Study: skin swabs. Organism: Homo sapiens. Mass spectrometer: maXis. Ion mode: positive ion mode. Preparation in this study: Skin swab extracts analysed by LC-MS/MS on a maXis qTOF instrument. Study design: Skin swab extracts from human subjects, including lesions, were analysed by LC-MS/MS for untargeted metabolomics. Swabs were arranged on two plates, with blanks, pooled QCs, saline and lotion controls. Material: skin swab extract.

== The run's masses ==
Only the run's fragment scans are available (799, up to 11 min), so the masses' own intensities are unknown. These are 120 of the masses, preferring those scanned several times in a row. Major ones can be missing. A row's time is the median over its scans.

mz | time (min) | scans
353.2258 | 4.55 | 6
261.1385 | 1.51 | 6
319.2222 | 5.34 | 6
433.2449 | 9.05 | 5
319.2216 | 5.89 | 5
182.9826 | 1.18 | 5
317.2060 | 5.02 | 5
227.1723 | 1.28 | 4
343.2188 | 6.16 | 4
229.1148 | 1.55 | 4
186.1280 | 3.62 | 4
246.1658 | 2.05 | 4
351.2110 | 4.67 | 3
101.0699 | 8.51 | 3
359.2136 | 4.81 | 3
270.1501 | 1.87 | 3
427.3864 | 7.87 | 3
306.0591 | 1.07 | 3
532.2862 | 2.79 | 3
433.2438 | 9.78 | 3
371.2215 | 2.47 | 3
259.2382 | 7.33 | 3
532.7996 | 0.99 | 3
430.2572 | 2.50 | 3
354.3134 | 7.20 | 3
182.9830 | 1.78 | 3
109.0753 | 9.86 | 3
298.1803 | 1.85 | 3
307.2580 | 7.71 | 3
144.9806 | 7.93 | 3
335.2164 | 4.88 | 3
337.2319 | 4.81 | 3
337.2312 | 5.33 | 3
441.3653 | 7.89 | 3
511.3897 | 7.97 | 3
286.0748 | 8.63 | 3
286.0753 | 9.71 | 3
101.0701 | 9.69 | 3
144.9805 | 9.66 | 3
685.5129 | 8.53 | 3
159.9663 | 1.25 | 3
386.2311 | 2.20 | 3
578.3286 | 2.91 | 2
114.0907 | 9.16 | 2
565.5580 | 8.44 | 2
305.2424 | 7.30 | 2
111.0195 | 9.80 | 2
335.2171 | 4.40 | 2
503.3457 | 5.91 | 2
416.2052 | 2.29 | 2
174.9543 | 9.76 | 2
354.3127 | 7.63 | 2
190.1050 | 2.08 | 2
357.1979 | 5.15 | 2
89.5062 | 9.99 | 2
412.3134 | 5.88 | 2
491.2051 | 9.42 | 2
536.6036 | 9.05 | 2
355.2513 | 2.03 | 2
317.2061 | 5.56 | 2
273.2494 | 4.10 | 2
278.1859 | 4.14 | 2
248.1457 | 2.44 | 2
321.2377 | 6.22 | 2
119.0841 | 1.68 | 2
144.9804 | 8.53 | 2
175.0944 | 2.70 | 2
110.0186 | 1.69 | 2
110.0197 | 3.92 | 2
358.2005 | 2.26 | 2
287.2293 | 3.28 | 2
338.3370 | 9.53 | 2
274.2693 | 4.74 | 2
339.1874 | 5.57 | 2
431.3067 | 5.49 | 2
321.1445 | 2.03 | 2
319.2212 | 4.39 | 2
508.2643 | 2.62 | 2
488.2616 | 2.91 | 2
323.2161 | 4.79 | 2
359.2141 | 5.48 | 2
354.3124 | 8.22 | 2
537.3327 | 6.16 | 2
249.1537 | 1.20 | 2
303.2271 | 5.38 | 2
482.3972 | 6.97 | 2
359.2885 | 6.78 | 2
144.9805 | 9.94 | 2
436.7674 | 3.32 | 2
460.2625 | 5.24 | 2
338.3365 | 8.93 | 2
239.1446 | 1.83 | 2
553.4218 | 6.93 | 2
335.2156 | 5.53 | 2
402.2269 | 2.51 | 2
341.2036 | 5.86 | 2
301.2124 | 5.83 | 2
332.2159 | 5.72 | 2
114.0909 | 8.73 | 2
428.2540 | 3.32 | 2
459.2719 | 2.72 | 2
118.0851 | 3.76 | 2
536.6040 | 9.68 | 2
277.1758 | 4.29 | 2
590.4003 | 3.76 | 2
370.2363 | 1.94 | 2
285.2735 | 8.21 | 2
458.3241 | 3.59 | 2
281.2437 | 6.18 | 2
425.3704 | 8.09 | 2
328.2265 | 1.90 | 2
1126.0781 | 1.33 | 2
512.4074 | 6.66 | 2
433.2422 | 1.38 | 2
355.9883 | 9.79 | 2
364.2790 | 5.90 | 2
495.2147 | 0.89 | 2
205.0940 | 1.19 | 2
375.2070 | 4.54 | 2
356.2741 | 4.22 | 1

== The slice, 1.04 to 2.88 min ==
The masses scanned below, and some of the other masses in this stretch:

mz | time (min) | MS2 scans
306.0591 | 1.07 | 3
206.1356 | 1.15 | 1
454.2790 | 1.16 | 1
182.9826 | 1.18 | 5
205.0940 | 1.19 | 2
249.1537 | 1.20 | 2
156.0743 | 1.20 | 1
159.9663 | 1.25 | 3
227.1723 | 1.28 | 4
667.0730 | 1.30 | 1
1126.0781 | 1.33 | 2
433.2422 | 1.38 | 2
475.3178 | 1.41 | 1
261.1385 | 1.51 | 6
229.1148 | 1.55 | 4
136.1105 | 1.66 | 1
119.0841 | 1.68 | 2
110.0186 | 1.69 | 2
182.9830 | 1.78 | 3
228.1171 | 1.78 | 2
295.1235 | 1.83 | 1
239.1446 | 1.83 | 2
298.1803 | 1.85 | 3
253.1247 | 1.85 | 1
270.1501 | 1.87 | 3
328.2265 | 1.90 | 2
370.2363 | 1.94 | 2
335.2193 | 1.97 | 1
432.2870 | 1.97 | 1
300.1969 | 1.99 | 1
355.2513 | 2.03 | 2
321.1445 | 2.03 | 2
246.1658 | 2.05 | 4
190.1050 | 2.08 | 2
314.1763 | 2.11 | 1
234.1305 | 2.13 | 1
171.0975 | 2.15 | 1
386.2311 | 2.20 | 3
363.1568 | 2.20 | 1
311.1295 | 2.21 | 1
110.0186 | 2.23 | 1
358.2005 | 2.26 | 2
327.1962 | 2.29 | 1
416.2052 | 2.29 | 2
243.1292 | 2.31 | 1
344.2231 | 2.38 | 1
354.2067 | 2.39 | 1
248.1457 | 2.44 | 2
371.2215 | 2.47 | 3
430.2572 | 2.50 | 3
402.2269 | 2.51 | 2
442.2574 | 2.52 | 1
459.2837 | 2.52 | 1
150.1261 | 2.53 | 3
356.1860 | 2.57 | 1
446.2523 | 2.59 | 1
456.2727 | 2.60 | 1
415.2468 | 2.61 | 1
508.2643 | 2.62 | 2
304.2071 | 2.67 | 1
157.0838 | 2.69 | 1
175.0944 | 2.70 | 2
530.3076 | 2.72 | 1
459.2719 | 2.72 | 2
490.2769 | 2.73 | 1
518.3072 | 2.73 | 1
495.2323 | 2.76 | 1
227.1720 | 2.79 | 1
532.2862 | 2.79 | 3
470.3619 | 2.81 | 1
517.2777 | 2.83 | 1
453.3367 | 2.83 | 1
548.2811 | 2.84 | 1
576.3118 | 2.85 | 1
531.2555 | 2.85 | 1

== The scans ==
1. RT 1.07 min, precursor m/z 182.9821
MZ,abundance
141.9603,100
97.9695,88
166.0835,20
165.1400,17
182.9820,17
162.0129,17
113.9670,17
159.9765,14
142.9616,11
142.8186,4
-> Likely inorganic or metal-containing ion. This scan alone may not settle the call. Estimated probability 0.77.

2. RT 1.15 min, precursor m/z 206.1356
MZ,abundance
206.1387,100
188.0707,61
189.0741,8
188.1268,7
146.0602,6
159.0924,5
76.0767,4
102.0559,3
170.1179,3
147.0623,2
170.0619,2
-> Best ion formula, uncertain: C9H20NO4+.

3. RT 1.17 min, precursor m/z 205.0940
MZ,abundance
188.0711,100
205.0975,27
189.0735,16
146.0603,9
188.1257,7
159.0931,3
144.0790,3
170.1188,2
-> Ion C11H13N2O2+, likely [M+H]+ of C11H12N2O2; structure open. Estimated probability 0.82.
Peak assignments: 205.0975 = precursor; 188.0711 = C11H10NO2+ (NH3 lost); 146.0603 = C9H8NO+ (C2H5NO lost)
Possible structures for C11H12N2O2 [M+H]+ (probability): 2-(1H-indol-3-ylmethylamino)acetic acid, O=C(O)CNCc1c[nH]c2ccccc12 (0.13); Tryptophan, NC(Cc1c[nH]c2ccccc12)C(=O)O (0.05); not listed (0.82)

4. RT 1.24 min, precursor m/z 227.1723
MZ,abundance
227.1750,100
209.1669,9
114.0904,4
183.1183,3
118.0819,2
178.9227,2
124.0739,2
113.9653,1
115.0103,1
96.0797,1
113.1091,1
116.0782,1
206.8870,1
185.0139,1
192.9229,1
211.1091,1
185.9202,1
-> Best ion formula, uncertain: C12H23N2O2+. This scan alone may not settle the call. Estimated probability 0.70.
Peak assignments: 227.1750 = precursor; 209.1669 = C12H21N2O+ (H2O lost); 124.0739 = C7H10NO+ (C5H13NO lost); 114.0904 = C6H12NO+ (C6H11NO lost); 96.0797 = C6H10N+ (C6H13NO2 lost)

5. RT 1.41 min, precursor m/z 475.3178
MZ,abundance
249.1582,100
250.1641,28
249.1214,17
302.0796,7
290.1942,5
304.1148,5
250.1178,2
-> Candidate ion formulas, none certain: C27H43N2O5+, score 0.11.

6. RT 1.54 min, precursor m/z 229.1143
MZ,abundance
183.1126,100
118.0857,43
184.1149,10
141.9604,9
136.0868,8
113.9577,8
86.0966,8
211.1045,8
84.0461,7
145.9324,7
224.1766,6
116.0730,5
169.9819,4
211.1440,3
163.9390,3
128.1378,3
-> Fragments with one fitting formula: 118.0857 C5H12NO2+, 86.0966 C5H12N+, 84.0461 C4H6NO+.

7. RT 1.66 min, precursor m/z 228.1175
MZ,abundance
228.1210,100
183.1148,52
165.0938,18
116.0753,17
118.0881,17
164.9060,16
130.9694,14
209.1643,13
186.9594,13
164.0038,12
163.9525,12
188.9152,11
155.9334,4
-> The ion is C9H19NNaO4+. This ion alone may not settle the call. Some main peaks are unassigned, so the spectrum may be mixed.

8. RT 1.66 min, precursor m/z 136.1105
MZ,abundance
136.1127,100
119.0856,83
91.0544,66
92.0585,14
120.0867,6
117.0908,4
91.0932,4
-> The ion is C9H14N+. Estimated probability 1.00.
Peak assignments: 136.1127 = precursor; 119.0856 = C9H11+ (NH3 lost); 91.0544 = C7H7+ (C2H7N lost)

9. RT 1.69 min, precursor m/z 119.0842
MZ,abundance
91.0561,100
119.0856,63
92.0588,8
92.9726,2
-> Best ion formula, uncertain: C9H11+. This scan alone may not settle the call. Some main peaks are unassigned, so the spectrum may be mixed.

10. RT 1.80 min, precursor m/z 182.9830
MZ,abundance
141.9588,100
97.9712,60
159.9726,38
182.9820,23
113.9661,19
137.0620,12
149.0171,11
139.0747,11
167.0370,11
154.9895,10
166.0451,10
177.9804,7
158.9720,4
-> Likely inorganic or metal-containing ion. Estimated probability 0.80.

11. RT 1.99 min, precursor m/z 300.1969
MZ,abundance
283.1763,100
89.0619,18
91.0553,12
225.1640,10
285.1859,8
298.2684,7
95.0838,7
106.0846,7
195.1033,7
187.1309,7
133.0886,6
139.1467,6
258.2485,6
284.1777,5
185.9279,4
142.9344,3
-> Best ion formula, uncertain: C19H26NO2+. This scan alone may not settle the call. Some main peaks are unassigned, so the spectrum may be mixed.

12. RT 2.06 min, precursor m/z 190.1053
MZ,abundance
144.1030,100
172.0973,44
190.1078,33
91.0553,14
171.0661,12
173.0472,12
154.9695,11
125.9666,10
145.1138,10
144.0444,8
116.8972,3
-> The ion is C8H16NO4+. This scan alone may not settle the call. Estimated probability 0.96.
Peak assignments: 190.1078 = precursor; 172.0973 = C8H14NO3+ (H2O lost); 144.1030 = C7H14NO2+ (CH2O2 lost); 91.0553 = C7H7+

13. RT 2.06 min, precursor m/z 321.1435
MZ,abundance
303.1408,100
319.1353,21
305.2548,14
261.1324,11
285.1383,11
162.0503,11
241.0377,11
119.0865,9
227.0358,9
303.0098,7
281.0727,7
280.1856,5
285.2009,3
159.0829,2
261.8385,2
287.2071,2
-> Best ion formula, uncertain: C19H22NaO3+. This ion alone may not settle the call. Some main peaks are unassigned, so the spectrum may be mixed.

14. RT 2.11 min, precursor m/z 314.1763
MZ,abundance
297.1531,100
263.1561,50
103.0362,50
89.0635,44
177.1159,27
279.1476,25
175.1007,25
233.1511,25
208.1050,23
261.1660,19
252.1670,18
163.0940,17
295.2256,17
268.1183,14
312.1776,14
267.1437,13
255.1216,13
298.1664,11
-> Best ion formula, uncertain: C19H24NO3+. This scan alone may not settle the call. Some main peaks are unassigned, so the spectrum may be mixed.

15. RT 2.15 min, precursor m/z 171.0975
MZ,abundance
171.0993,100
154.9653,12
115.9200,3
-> The ion is C7H16NaO3+. This ion alone may not settle the call.

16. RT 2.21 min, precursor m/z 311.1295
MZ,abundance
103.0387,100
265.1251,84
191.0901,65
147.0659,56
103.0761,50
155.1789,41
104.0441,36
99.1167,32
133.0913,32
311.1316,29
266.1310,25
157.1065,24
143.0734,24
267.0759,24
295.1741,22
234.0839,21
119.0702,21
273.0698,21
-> Neutral losses: CH2O2 to 265.1251. Fragments with one fitting formula: 99.1167 C7H15+.

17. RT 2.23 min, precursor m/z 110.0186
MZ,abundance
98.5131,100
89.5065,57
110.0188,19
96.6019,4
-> Likely inorganic or metal-containing ion. This scan alone may not settle the call. Estimated probability 0.88.

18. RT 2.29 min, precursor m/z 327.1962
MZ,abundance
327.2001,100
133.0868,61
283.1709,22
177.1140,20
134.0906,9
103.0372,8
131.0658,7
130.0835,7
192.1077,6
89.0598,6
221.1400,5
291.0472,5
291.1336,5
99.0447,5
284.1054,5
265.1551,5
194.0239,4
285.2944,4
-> Tentatively Dodecylbenzenesulfonic acid, CCCCCCCCCCCCc1ccc(S(=O)(=O)O)cc1 or a related isomer (C18H30O3S, [M+H]+). This scan alone may not settle the call. Estimated probability 0.53.
Peak assignments: 327.2001 = precursor; 283.1709 = C16H27O2S+ (C2H4O lost); 103.0372 = C4H7O3+; 99.0447 = C5H7O2+
Possible structures for C18H30O3S [M+H]+ (probability): Dodecylbenzenesulfonic acid, CCCCCCCCCCCCc1ccc(S(=O)(=O)O)cc1 (0.27); not listed (0.73)

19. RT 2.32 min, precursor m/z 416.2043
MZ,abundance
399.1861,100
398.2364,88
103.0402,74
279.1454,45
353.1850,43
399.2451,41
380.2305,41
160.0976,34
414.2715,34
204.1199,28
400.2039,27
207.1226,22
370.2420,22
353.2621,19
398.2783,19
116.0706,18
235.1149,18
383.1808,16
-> Neutral losses: HCl to 380.2305. Fragments with one fitting formula: 116.0706 C5H10NO2+.

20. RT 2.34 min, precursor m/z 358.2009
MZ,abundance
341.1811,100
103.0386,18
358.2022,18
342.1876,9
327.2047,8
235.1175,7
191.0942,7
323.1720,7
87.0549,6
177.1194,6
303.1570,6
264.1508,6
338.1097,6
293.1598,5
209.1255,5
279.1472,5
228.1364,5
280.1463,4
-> Best ion formula, uncertain: C21H28NO4+. This scan alone may not settle the call. Some main peaks are unassigned, so the spectrum may be mixed.

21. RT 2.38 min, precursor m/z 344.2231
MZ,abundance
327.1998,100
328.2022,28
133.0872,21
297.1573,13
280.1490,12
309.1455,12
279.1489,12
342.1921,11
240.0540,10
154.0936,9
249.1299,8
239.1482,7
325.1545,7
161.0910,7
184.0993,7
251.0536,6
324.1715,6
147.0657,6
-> [M+NH4]+ of C14H30O8; best candidate, uncertain: heptaethylene glycol, OCCOCCOCCOCCOCCOCCOCCO. This scan alone may not settle the call. Estimated probability 0.68.
Peak assignments: 327.1998 = C14H31O8+ (NH3 lost); 239.1482 = C10H23O6+ (C4H11NO2 lost); 147.0657 = C6H11O4+; 133.0872 = C6H13O3+
Possible structures for C14H30O8 [M+NH4]+ (probability): heptaethylene glycol, OCCOCCOCCOCCOCCOCCOCCO (0.68); not listed (0.32)

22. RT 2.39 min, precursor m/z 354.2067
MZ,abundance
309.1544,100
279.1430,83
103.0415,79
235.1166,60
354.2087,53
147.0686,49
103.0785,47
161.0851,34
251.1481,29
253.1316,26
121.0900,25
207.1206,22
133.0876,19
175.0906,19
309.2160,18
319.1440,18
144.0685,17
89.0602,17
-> Fragments with one fitting formula: 89.0602 C4H9O2+. Often a marker: 89.0602 (polyethylene glycol unit); isomers are possible.

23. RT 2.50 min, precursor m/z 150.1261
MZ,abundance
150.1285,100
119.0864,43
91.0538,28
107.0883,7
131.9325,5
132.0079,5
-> The ion is C10H16N+. Estimated probability 1.00.
Peak assignments: 150.1285 = precursor; 119.0864 = C9H11+ (CH5N lost); 91.0538 = C7H7+ (C3H9N lost)

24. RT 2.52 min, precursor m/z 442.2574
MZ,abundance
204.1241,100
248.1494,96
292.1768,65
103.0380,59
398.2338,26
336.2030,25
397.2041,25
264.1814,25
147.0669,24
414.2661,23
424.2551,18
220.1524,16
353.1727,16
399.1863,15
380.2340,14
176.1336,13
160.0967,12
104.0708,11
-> Neutral losses: CO to 414.2661. Fragments with one fitting formula: 104.0708 C4H10NO2+, 103.0380 C4H7O3+.

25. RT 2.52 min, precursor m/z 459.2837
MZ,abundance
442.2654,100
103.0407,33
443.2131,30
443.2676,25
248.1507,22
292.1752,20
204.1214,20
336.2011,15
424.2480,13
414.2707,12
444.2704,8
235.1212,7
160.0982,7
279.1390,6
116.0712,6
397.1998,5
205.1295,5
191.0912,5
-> Best ion formula, uncertain: C20H43O11+. This scan alone may not settle the call. Some main peaks are unassigned, so the spectrum may be mixed.

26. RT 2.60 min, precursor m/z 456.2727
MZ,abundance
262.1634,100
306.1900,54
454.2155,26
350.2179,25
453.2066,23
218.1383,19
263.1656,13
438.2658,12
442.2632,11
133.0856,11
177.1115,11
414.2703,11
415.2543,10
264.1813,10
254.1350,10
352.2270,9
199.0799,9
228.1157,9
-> Neutral losses: H2O to 438.2658. Candidate ion formulas, none certain: C20H43NO8P+, score 0.71. If right, neutral C20H42NO8P, [M+H]+. Assuming C20H43NO8P+: fragment formulas: 438.2658 C20H41NO7P+, 352.2270 C16H35NO5P+, 264.1813 C12H26NO5+, 262.1634 C12H24NO5+, 218.1383 C10H20NO4+, 177.1115 C8H17O4+, 133.0856 C6H13O3+.

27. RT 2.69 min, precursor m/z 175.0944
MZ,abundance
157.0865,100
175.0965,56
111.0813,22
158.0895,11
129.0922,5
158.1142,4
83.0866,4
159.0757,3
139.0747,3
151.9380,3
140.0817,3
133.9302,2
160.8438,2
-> Likely Suberic acid, O=C(O)CCCCCCC(=O)O (C8H14O4, [M+H]+). Estimated probability 0.78.
Peak assignments: 175.0965 = precursor; 157.0865 = C8H13O3+ (H2O lost); 129.0922 = C7H13O2+ (CH2O2 lost); 111.0813 = C7H11O+ (CH2O2 + H2O lost); 83.0866 = C6H11+ (C2H4O4 lost)
Possible structures for C8H14O4 [M+H]+ (probability): Suberic acid, O=C(O)CCCCCCC(=O)O (0.78); not listed (0.22)

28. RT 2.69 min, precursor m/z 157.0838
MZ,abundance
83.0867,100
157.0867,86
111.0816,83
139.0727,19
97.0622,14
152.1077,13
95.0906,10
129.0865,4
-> Elutes with scan 27, and together they fit one molecule, C8H14O4, as [M+H]+ there and [M+H-H2O]+ here. So this ion is probably C8H13O3+.
Peak assignments: 157.0867 = precursor; 111.0816 = C7H11O+ (CH2O2 lost); 83.0867 = C6H11+ (C2H2O3 lost)

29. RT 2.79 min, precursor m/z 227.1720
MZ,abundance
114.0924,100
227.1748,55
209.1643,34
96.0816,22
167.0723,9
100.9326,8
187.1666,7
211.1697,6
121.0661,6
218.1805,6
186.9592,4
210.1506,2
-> The ion is C12H23N2O2+. Estimated probability 0.90.
Peak assignments: 227.1748 = precursor; 209.1643 = C12H21N2O+ (H2O lost); 121.0661 = C8H9O+; 114.0924 = C6H12NO+ (C6H11NO lost); 96.0816 = C6H10N+ (C6H13NO2 lost)

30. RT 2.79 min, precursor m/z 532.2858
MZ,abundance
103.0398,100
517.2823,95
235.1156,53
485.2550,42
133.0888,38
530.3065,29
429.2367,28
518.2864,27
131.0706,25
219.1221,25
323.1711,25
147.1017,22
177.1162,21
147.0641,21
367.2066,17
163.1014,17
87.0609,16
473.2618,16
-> No confident match or formula.

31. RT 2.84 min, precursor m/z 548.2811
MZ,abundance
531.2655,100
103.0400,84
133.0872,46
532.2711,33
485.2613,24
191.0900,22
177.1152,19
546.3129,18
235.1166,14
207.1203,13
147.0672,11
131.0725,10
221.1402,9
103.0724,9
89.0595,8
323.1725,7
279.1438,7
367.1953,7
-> Fragments with one fitting formula: 89.0595 C4H9O2+.

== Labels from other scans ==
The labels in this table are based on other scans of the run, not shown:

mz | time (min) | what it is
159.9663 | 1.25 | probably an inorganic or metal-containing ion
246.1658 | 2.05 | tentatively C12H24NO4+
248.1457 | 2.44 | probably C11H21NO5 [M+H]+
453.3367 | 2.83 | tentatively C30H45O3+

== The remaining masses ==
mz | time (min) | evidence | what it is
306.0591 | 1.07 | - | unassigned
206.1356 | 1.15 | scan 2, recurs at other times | tentatively C9H20NO4+ (perhaps background, or a peak's tail)
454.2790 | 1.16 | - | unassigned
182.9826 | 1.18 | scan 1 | probably an inorganic or metal-containing ion
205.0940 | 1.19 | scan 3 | probably C11H12N2O2 [M+H]+
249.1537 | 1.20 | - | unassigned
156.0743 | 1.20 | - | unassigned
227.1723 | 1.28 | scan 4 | tentatively C12H23N2O2+
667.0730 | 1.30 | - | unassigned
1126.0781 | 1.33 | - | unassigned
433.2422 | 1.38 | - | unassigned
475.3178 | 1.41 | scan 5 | unassigned
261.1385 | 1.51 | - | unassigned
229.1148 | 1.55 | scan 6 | unassigned
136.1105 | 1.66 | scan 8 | C9H14N+
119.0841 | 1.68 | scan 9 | tentatively C9H11+ (the spectrum may be mixed)
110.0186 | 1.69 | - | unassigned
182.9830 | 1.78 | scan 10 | probably an inorganic or metal-containing ion
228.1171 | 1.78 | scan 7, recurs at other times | probably C9H19NNaO4+ (the spectrum may be mixed) (perhaps background, or a peak's tail)
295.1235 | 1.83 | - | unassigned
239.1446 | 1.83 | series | probably a PEG-type polymer or detergent, one of a series 44.026 Da apart in neutral mass
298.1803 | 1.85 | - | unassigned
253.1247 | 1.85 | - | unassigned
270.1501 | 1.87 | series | probably a PEG-type polymer or detergent, one of a series 44.026 Da apart in neutral mass
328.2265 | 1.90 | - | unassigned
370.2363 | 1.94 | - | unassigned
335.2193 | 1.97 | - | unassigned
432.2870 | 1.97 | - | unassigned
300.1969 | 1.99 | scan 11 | tentatively C19H26NO2+ (the spectrum may be mixed)
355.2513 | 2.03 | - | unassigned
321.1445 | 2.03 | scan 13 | tentatively C19H22NaO3+ (the spectrum may be mixed)
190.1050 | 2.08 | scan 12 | probably C8H16NO4+
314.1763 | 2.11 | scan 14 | tentatively C19H24NO3+ (the spectrum may be mixed), in a PEG-type series, so probably a contaminant
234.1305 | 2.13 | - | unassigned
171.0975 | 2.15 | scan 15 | probably C7H16NaO3+
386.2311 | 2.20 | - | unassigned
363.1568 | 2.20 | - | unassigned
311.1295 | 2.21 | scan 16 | unassigned
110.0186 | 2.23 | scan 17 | probably an inorganic or metal-containing ion
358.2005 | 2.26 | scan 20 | tentatively C21H28NO4+ (the spectrum may be mixed), in a PEG-type series, so probably a contaminant
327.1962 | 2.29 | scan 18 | tentatively Dodecylbenzenesulfonic acid or an isomer, C18H30O3S [M+H]+, usually a lab contaminant
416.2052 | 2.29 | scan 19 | unassigned
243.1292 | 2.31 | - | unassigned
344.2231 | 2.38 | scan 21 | tentatively heptaethylene glycol, C14H30O8 [M+NH4]+, usually a lab contaminant
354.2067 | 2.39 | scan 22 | unassigned
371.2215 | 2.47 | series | probably a PEG-type polymer or detergent, one of a series 44.026 Da apart in neutral mass
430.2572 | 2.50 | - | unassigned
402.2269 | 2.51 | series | probably a PEG-type polymer or detergent, one of a series 44.026 Da apart in neutral mass
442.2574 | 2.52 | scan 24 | unassigned
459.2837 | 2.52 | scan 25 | tentatively C20H43O11+ (the spectrum may be mixed)
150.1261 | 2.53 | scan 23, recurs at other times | C10H16N+ (perhaps background, or a peak's tail)
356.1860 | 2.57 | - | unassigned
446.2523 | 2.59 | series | probably a PEG-type polymer or detergent, one of a series 44.026 Da apart in neutral mass
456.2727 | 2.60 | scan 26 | unassigned
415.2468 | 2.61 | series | probably a PEG-type polymer or detergent, one of a series 44.026 Da apart in neutral mass
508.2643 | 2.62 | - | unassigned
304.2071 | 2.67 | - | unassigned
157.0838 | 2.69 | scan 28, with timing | probably [M+H-H2O]+ of the molecule that gives 175.0944 (likely Suberic acid)
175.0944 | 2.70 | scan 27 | likely Suberic acid, C8H14O4 [M+H]+
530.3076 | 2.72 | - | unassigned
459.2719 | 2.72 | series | probably a PEG-type polymer or detergent, one of a series 44.026 Da apart in neutral mass
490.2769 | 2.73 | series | probably a PEG-type polymer or detergent, one of a series 44.026 Da apart in neutral mass
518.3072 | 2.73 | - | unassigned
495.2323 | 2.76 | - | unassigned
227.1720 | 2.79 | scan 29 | C12H23N2O2+
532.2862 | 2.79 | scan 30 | unassigned
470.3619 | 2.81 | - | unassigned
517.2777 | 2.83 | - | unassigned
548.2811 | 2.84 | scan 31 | unassigned
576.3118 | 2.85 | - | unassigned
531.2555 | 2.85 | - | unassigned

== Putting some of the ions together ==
- At 2.70 min, 2 masses probably come from one molecule, likely Suberic acid (C8H14O4): 175.0944 [M+H]+ and 157.0838 [M+H-H2O]+.